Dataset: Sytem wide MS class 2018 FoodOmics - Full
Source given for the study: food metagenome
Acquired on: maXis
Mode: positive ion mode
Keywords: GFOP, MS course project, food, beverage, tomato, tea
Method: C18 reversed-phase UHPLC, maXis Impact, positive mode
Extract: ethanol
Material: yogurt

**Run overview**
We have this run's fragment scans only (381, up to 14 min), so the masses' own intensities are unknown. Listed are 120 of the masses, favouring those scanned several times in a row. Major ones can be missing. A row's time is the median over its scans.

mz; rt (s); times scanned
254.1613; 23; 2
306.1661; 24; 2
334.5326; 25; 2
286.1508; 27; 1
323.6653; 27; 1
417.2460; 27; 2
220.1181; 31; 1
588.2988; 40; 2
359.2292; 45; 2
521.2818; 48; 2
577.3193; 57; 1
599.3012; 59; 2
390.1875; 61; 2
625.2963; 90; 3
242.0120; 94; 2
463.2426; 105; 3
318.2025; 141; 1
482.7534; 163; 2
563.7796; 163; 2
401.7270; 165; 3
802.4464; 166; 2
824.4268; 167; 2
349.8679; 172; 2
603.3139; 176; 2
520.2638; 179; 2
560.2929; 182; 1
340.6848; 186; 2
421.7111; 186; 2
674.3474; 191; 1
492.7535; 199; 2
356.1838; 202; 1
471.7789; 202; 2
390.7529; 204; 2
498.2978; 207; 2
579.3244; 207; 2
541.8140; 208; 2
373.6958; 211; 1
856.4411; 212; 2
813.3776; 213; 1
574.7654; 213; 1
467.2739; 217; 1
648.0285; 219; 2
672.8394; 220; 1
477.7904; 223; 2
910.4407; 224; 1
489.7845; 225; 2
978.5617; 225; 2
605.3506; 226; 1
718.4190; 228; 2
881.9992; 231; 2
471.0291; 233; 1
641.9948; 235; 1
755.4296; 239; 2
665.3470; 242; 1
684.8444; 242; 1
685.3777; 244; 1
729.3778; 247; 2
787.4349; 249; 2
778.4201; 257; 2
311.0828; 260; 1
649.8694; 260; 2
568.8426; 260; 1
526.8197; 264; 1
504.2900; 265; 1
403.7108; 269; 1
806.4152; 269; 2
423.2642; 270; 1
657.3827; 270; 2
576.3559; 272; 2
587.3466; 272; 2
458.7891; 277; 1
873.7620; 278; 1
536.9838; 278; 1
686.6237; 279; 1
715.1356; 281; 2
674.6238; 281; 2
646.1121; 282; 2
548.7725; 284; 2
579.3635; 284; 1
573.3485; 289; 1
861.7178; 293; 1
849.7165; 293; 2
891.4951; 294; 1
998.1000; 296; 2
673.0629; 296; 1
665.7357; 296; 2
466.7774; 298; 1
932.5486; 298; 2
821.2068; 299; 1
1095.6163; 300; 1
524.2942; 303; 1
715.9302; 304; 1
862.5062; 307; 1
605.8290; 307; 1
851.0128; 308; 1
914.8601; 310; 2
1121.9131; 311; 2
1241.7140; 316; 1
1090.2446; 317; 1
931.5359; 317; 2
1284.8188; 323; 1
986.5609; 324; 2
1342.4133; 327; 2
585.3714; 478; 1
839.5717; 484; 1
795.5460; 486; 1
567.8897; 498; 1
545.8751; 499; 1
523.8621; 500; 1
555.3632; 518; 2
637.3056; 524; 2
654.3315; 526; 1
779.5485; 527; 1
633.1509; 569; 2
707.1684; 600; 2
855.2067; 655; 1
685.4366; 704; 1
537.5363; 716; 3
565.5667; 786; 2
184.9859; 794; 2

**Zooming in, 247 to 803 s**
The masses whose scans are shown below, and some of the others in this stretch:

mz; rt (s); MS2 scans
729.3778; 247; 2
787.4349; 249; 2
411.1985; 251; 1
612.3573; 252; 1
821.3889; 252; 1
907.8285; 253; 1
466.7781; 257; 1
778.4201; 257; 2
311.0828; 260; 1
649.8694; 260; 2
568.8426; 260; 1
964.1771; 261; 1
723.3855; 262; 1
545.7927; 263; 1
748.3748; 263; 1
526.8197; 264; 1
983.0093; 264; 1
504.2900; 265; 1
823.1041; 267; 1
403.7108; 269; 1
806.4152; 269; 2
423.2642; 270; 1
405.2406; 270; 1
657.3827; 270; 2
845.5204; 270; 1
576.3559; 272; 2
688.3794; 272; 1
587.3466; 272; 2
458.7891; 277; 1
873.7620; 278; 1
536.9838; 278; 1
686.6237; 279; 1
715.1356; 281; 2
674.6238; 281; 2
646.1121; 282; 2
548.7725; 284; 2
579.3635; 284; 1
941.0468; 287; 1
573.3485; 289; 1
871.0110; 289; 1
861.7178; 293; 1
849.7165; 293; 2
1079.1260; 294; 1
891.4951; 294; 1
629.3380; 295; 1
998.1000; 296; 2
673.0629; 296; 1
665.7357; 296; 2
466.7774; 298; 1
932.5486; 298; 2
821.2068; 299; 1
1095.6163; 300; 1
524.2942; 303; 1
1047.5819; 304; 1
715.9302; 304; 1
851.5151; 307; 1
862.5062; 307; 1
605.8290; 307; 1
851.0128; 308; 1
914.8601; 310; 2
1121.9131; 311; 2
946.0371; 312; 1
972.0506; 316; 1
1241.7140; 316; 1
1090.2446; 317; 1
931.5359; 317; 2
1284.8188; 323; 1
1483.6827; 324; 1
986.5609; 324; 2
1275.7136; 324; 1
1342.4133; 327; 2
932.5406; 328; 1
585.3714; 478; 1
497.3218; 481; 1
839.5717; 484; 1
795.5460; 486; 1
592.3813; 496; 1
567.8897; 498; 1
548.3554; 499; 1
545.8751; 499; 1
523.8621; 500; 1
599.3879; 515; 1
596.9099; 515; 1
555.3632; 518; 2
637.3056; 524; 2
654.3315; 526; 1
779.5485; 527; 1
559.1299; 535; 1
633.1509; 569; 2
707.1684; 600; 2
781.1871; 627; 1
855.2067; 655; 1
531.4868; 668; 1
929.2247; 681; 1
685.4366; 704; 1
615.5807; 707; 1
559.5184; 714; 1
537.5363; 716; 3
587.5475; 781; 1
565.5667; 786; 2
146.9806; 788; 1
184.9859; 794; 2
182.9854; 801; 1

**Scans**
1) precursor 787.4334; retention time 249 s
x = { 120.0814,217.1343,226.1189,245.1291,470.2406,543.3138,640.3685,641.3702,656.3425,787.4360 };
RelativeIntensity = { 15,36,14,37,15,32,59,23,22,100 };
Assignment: [M+H]+ of C38H58N8O10; a weak lead is CC(C)CC(NC(=O)C(NC(=O)C(CO)NC(=O)C(CCC(N)=O)NC(=O)C1CCCN1C(=O)C1CCCN1C(=O)C(N)Cc1ccccc1)C(C)C)C(=O)O or something close to it. Estimated probability 0.56. Likely class: Polypeptides.
Peak assignments:
- 787.4360 C38H59N8O10+ (precursor)
- 640.3685 C29H50N7O9+
- 245.1291 C14H17N2O2+
- 226.1189 C10H16N3O3+
- 217.1343 C13H17N2O+
- 120.0814 C8H10N+

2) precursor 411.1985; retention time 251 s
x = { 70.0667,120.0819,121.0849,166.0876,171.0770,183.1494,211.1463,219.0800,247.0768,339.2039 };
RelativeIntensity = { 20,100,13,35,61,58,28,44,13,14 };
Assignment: Formula candidates: C17H35N2O5S2+ 0.08. By mass alone: 171.0770 C7H11N2O3+, 120.0819 C8H10N+.

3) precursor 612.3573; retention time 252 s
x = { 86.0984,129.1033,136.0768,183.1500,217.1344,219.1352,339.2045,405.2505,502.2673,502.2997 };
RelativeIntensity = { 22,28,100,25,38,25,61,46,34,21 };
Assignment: By mass alone: 136.0768 C8H10NO+, 129.1033 C6H13N2O+.

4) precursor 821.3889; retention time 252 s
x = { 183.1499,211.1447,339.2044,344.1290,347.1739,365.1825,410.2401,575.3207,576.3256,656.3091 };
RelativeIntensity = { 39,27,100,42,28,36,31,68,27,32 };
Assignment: Ion C37H57N8O11S+, likely [M+H]+ of C37H56N8O11S; structure open. Estimated probability 0.90. Likely class: Carboxylic acids and derivatives.
Chance of each structure for C37H56N8O11S [M+H]+:
- CCC(C)C(NC(=O)C1CCCN1C(=O)C(CCSC)NC(=O)C(N)CC(=O)O)C(=O)NC(CCC(N)=O)C(=O)NC(C)C(=O)NC(Cc1ccccc1)C(=O)O (21%)
- CCC(C)C(NC(=O)C1CCCN1C(=O)C(CC(=O)O)NC(=O)C(N)CCSC)C(=O)NC(CCC(N)=O)C(=O)NC(C)C(=O)NC(Cc1ccccc1)C(=O)O (in silico) (7%)
- something else (72%)

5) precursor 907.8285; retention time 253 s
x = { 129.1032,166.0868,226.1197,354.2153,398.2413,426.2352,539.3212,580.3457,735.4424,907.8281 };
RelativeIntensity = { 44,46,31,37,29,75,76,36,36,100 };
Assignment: By mass alone: 129.1032 C6H13N2O+.

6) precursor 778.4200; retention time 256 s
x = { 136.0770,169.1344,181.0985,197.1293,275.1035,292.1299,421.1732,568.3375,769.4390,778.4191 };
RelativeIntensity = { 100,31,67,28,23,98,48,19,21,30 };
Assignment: By mass alone: 136.0770 C8H10NO+.

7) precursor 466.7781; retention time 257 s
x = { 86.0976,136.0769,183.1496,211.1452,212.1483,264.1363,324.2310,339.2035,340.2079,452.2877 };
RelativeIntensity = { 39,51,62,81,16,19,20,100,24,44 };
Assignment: By mass alone: 136.0769 C8H10NO+, 86.0976 C5H12N+.

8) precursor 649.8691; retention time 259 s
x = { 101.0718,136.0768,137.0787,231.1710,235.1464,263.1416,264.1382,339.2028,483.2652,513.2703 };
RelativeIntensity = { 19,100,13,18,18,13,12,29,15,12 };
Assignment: By mass alone: 136.0768 C8H10NO+, 101.0718 C4H9N2O+.

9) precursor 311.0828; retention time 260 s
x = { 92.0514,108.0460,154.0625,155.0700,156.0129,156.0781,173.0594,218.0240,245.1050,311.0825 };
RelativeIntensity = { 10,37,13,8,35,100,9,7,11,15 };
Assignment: Likely Sulfadimethoxine, COc1cc(NS(=O)(=O)c2ccc(N)cc2)nc(OC)n1 (C12H14N4O4S, [M+H]+). Estimated probability 0.79. Likely class: Benzene and substituted derivatives.
Peak assignments:
- 311.0825 C12H15N4O4S+ (precursor)
- 245.1050 C12H13N4O2+ (loss of H2O2S)
- 218.0240 C6H8N3O4S+ (loss of C6H7N)
- 156.0781 C6H10N3O2+
- 156.0129 C6H6NO2S+
- 154.0625 C6H8N3O2+
Chance of each structure for C12H14N4O4S [M+H]+:
- Sulfadimethoxine, COc1cc(NS(=O)(=O)c2ccc(N)cc2)nc(OC)n1 (79%)
- sulphamoprine, COc1cc(OC)nc(NS(=O)(=O)c2ccc(N)cc2)n1 (9%)
- Sulfadoxine, COc1ncnc(NS(=O)(=O)c2ccc(N)cc2)c1OC (5%)
- something else (7%)

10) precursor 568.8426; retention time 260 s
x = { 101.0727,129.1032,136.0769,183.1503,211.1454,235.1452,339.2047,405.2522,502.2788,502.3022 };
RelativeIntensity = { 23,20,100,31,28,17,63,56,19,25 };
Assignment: By mass alone: 136.0769 C8H10NO+, 129.1032 C6H13N2O+.

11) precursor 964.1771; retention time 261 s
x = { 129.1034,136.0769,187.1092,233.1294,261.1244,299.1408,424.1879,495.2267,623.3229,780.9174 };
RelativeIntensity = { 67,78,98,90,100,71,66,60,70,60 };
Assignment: By mass alone: 136.0769 C8H10NO+, 129.1034 C6H13N2O+.

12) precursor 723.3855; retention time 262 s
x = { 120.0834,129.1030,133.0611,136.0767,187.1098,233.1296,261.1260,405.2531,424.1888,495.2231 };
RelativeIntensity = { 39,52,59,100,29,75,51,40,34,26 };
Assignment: By mass alone: 136.0767 C8H10NO+.

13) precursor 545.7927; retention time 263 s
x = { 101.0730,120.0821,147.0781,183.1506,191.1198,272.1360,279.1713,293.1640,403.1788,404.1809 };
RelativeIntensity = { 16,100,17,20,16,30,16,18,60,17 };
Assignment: By mass alone: 120.0821 C8H10N+.

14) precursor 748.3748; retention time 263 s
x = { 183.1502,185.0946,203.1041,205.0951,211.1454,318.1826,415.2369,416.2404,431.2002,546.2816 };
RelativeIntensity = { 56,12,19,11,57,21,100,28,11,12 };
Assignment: [M+H]+ of C35H53N7O9S; a weak lead is CSCCC(NC(=O)C(NC(=O)C(N)C(C)O)C(C)O)C(=O)N1CCCC1C(=O)NC(CC(C)C)C(=O)NC(Cc1c[nH]c2ccccc12)C(=O)O or something close to it. Estimated probability 0.56. Likely class: Carboxylic acids and derivatives.
Peak assignments:
- 318.1826 C17H24N3O3+
- 211.1454 C11H19N2O2+
- 205.0951 C6H13N4O4+
- 185.0946 C11H11N3+•

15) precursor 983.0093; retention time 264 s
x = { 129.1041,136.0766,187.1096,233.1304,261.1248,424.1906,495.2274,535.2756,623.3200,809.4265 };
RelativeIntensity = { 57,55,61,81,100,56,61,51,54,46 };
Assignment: By mass alone: 136.0766 C8H10NO+.

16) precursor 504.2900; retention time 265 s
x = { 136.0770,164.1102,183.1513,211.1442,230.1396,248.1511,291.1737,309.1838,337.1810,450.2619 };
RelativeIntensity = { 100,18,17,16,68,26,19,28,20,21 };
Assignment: Mass differences fit 3 H2O to 450.2619. By mass alone: 136.0770 C8H10NO+.

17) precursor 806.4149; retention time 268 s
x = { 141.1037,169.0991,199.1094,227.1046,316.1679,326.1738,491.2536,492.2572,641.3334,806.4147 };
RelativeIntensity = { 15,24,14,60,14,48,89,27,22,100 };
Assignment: [M+H]+ of C41H55N7O10; probably CC(N)C(=O)N1CCCC1C(=O)NC(Cc1ccccc1)C(=O)N1CCCC1C(=O)NC(CCC(=O)O)C(=O)NC(C(=O)NC(Cc1ccccc1)C(=O)O)C(C)C or a near isomer. Estimated probability 0.74. Likely class: Carboxylic acids and derivatives.
Peak assignments:
- 806.4147 C41H56N7O10+ (precursor)
- 316.1679 C17H22N3O3+
- 199.1094 C9H15N2O3+
- 169.0991 C8H13N2O2+
- 141.1037 C7H13N2O+

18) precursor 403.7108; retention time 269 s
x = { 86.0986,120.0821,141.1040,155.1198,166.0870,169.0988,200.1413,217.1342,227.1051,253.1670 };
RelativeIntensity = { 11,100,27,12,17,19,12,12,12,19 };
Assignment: By mass alone: 120.0821 C8H10N+.

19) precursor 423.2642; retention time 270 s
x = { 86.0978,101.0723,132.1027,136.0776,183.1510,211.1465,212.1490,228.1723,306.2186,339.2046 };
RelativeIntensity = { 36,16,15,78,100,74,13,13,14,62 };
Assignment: By mass alone: 101.0723 C4H9N2O+, 86.0978 C5H12N+.

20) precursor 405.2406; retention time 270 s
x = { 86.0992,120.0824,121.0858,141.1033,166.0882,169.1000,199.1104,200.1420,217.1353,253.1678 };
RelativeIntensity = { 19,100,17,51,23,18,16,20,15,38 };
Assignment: By mass alone: 141.1033 C7H13N2O+, 120.0824 C8H10N+.

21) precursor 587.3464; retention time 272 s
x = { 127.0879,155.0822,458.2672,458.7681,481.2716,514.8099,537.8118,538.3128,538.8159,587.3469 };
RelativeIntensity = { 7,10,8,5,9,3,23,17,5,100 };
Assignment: By mass alone: 127.0879 C6H11N2O+.

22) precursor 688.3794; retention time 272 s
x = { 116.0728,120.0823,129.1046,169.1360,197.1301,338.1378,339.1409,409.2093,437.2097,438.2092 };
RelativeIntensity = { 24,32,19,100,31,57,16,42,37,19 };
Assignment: By mass alone: 120.0823 C8H10N+.

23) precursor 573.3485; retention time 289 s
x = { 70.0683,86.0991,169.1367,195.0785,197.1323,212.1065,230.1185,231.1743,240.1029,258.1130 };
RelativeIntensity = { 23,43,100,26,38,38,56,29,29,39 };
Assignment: No annotation.

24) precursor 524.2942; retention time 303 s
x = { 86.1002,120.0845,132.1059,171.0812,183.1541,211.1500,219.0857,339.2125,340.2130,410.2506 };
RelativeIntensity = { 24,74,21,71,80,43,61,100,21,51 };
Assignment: Unknown.

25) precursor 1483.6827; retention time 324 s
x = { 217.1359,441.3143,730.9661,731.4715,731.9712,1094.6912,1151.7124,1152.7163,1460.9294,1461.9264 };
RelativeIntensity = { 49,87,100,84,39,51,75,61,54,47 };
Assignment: Unknown.

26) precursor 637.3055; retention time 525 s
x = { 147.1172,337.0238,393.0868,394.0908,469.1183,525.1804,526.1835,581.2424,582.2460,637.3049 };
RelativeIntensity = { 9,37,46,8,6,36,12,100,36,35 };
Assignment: Best ion formula, uncertain: C33H51O8P2+. Estimated probability 0.58.
Peak assignments:
- 637.3049 C33H51O8P2+ (precursor)
- 581.2424 C29H43O8P2+ (loss of C4H8)
- 525.1804 C25H35O8P2+
- 469.1183 C21H27O8P2+
- 393.0868 C15H23O8P2+
- 147.1172 C11H15+

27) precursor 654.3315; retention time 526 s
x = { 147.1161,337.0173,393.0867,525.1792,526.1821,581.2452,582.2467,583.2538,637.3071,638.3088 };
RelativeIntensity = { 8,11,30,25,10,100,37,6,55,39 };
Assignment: Best ion formula, uncertain: C33H54NO8P2+. The call may need more than this one scan. Estimated probability 0.65.
Peak assignments:
- 637.3071 C33H51O8P2+ (loss of NH3)
- 581.2452 C29H43O8P2+ (loss of C4H11N)
- 393.0867 C15H23O8P2+
- 337.0173 C18H11O3P2+
Chance of each structure for C33H50O8P2 [M+NH4]+:
- CC(C)(C)c1ccc(OP2(=O)OCC3(CO2)COP(=O)(Oc2ccc(C(C)(C)C)cc2C(C)(C)C)OC3)c(C(C)(C)C)c1 (34%)
- something else (66%)

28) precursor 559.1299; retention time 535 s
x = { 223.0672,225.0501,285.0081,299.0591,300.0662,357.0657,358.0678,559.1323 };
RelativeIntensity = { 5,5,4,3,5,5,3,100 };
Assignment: Likely siloxane background ion. This scan alone may not settle the call. Estimated probability 0.93.

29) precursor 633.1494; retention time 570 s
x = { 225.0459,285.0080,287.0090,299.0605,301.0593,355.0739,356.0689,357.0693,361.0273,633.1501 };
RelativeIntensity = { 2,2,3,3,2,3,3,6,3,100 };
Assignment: Likely siloxane background ion. This scan alone may not settle the call. Estimated probability 0.93.

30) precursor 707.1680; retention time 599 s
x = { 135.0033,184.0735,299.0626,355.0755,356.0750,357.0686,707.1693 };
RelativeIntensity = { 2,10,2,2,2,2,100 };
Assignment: Likely siloxane background ion. This scan alone may not settle the call. Estimated probability 0.93.

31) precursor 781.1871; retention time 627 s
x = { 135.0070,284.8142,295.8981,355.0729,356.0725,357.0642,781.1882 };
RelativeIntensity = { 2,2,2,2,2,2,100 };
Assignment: Likely siloxane background ion. This scan alone may not settle the call. Estimated probability 0.93.

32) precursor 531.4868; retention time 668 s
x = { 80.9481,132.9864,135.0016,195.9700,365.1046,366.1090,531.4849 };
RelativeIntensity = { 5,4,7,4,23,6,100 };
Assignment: The ion is C32H64N2NaO2+. Another ion of the same compound would help confirm this.

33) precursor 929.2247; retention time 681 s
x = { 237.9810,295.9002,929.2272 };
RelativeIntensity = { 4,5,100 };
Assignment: Likely siloxane background ion. This scan alone may not settle the call. Estimated probability 0.93.

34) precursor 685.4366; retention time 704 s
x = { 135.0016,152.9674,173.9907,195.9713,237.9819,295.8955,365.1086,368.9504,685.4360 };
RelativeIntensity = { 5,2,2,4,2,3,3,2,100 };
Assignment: The ion is C42H63NaO4P+. Another ion of the same compound would help confirm this.

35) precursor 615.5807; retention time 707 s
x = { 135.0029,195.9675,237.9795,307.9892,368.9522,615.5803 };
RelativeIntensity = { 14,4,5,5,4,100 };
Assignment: Likely inorganic or metal-containing ion. Estimated probability 0.65.

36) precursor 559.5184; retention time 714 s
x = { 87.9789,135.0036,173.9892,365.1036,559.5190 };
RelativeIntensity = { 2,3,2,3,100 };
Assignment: The ion is C34H68N2NaO2+. Another ion of the same compound would help confirm this.

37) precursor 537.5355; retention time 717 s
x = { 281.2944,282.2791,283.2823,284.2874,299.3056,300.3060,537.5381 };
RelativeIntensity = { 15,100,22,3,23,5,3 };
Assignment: [M+H]+ of C34H68N2O2; a weak lead is N-[2-(hexadecanoylamino)ethyl]hexadecanamide, CCCCCCCCCCCCCCCC(=O)NCCNC(=O)CCCCCCCCCCCCCCC or something close to it. Estimated probability 0.60. Likely class: Fatty Acyls. This scan alone may not settle the call.
Peak assignments:
- 537.5381 C34H69N2O2+ (precursor)
- 299.3056 C18H39N2O+
- 282.2791 C18H36NO+

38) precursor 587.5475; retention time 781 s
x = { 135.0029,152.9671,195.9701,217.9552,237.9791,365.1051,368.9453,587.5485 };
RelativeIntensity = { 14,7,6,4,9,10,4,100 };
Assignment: Likely inorganic or metal-containing ion. Estimated probability 0.80.

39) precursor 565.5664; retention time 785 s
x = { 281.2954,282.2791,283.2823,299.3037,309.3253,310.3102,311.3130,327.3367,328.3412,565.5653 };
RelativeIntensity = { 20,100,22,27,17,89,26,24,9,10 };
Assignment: Best ion formula, uncertain: C36H73N2O2+. The call may need more than this one scan. Estimated probability 0.83.
Peak assignments:
- 565.5653 C36H73N2O2+ (precursor)
- 327.3367 C20H43N2O+
- 310.3102 C20H40NO+
- 282.2791 C18H36NO+
- 281.2954 C18H37N2+
Chance of each structure for C36H72N2O2 [M+H]+:
- N-[2-(hexadecanoylamino)ethyl]octadecanamide, CCCCCCCCCCCCCCCCCC(=O)NCCNC(=O)CCCCCCCCCCCCCCC (11%)
- CCCCCCCCCCCCCCCC(=O)NCCN(CC)C(=O)CCCCCCCCCCCCCCC (in silico) (5%)
- something else (84%)

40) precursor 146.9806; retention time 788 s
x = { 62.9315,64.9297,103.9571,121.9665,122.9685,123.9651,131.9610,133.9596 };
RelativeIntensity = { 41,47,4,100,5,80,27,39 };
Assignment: Likely inorganic or metal-containing ion. Estimated probability 0.80.

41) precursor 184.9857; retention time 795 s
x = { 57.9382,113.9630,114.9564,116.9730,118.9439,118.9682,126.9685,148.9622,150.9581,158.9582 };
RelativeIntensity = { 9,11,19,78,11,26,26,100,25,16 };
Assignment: Likely inorganic or metal-containing ion. Estimated probability 0.80.

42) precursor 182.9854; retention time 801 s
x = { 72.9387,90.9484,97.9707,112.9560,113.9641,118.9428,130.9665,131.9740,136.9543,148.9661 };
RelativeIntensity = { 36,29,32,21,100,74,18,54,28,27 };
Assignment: Likely inorganic or metal-containing ion. Estimated probability 0.80.

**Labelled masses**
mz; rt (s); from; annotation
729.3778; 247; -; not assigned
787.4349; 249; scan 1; tentatively CC(C)CC(NC(=O)C(NC(=O)C(CO)NC(=O)C(CCC(N)=O)NC(=O)C1CCCN1C(=O)C1CCCN1C(=O)C(N)Cc1ccccc1)C(C)C)C(=O)O or an isomer, C38H58N8O10 [M+H]+
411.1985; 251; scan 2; not assigned
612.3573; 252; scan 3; not assigned
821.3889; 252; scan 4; probably C37H56N8O11S [M+H]+
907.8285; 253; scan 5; not assigned
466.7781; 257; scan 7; not assigned
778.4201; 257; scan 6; not assigned
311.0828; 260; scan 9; likely Sulfadimethoxine, C12H14N4O4S [M+H]+, often an added standard
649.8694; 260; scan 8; not assigned
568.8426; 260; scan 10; not assigned
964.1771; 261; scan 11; not assigned
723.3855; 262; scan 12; not assigned
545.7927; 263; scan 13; not assigned
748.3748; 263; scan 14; tentatively CSCCC(NC(=O)C(NC(=O)C(N)C(C)O)C(C)O)C(=O)N1CCCC1C(=O)NC(CC(C)C)C(=O)NC(Cc1c[nH]c2ccccc12)C(=O)O or an isomer, C35H53N7O9S [M+H]+
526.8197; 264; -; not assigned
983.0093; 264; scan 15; not assigned
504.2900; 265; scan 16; not assigned
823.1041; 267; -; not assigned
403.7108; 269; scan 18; not assigned
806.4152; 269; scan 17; likely CC(N)C(=O)N1CCCC1C(=O)NC(Cc1ccccc1)C(=O)N1CCCC1C(=O)NC(CCC(=O)O)C(=O)NC(C(=O)NC(Cc1ccccc1)C(=O)O)C(C)C or an isomer, C41H55N7O10 [M+H]+
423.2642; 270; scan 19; not assigned
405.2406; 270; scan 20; not assigned
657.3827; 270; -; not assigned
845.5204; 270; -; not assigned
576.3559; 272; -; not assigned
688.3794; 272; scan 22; not assigned
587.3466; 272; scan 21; not assigned
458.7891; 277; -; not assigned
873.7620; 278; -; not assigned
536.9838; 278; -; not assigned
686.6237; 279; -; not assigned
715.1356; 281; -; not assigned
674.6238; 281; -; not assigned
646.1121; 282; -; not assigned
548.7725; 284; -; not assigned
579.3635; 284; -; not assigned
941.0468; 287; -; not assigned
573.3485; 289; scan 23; not assigned
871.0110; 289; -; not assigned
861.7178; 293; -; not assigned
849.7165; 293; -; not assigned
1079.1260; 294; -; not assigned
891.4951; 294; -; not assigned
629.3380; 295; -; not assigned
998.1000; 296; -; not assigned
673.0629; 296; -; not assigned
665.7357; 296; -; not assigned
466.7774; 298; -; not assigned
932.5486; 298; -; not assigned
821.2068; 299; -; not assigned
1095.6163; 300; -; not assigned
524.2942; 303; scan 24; not assigned
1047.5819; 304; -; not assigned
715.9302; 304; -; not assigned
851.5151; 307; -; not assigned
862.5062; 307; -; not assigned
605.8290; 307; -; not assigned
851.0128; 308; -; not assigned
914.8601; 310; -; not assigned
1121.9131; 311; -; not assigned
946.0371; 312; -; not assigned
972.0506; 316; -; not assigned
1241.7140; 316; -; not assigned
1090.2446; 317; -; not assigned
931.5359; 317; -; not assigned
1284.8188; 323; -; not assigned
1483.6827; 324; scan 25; not assigned
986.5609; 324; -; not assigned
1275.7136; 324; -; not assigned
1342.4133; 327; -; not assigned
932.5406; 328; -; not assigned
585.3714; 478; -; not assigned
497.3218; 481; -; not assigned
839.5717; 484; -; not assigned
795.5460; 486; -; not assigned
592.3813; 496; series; probably an ethoxylated polymer, in a series 44.026 Da apart in neutral mass
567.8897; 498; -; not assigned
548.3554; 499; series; probably an ethoxylated polymer, in a series 44.026 Da apart in neutral mass
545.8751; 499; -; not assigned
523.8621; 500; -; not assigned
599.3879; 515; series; probably an ethoxylated polymer, in a series 44.026 Da apart in neutral mass
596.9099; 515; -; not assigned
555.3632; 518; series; probably an ethoxylated polymer, in a series 44.026 Da apart in neutral mass
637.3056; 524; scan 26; tentatively C33H51O8P2+
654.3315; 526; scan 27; tentatively C33H54NO8P2+
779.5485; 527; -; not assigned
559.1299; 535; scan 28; probably a siloxane background ion
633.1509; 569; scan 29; probably a siloxane background ion
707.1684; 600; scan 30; probably a siloxane background ion
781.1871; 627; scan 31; probably a siloxane background ion
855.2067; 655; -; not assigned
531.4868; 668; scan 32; probably C32H64N2NaO2+
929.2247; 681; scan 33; probably a siloxane background ion
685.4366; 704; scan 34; probably C42H63NaO4P+
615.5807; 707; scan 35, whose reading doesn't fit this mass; not assigned
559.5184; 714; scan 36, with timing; probably [M+Na]+ of the molecule that gives 537.5363 (tentatively N-[2-(hexadecanoylamino)ethyl]hexadecanamide or an isomer), usually a lab contaminant
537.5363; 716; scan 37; tentatively N-[2-(hexadecanoylamino)ethyl]hexadecanamide or an isomer, C34H68N2O2 [M+H]+, usually a lab contaminant
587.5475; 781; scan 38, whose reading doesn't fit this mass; not assigned
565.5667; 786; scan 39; tentatively C36H73N2O2+
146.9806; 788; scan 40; probably an inorganic or metal-containing ion
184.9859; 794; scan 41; probably an inorganic or metal-containing ion
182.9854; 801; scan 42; probably an inorganic or metal-containing ion

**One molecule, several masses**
- At 716 s, 2 masses probably come from one molecule, tentatively N-[2-(hexadecanoylamino)ethyl]hexadecanamide or an isomer (C34H68N2O2), usually a lab contaminant: 537.5363 [M+H]+ and 559.5184 [M+Na]+.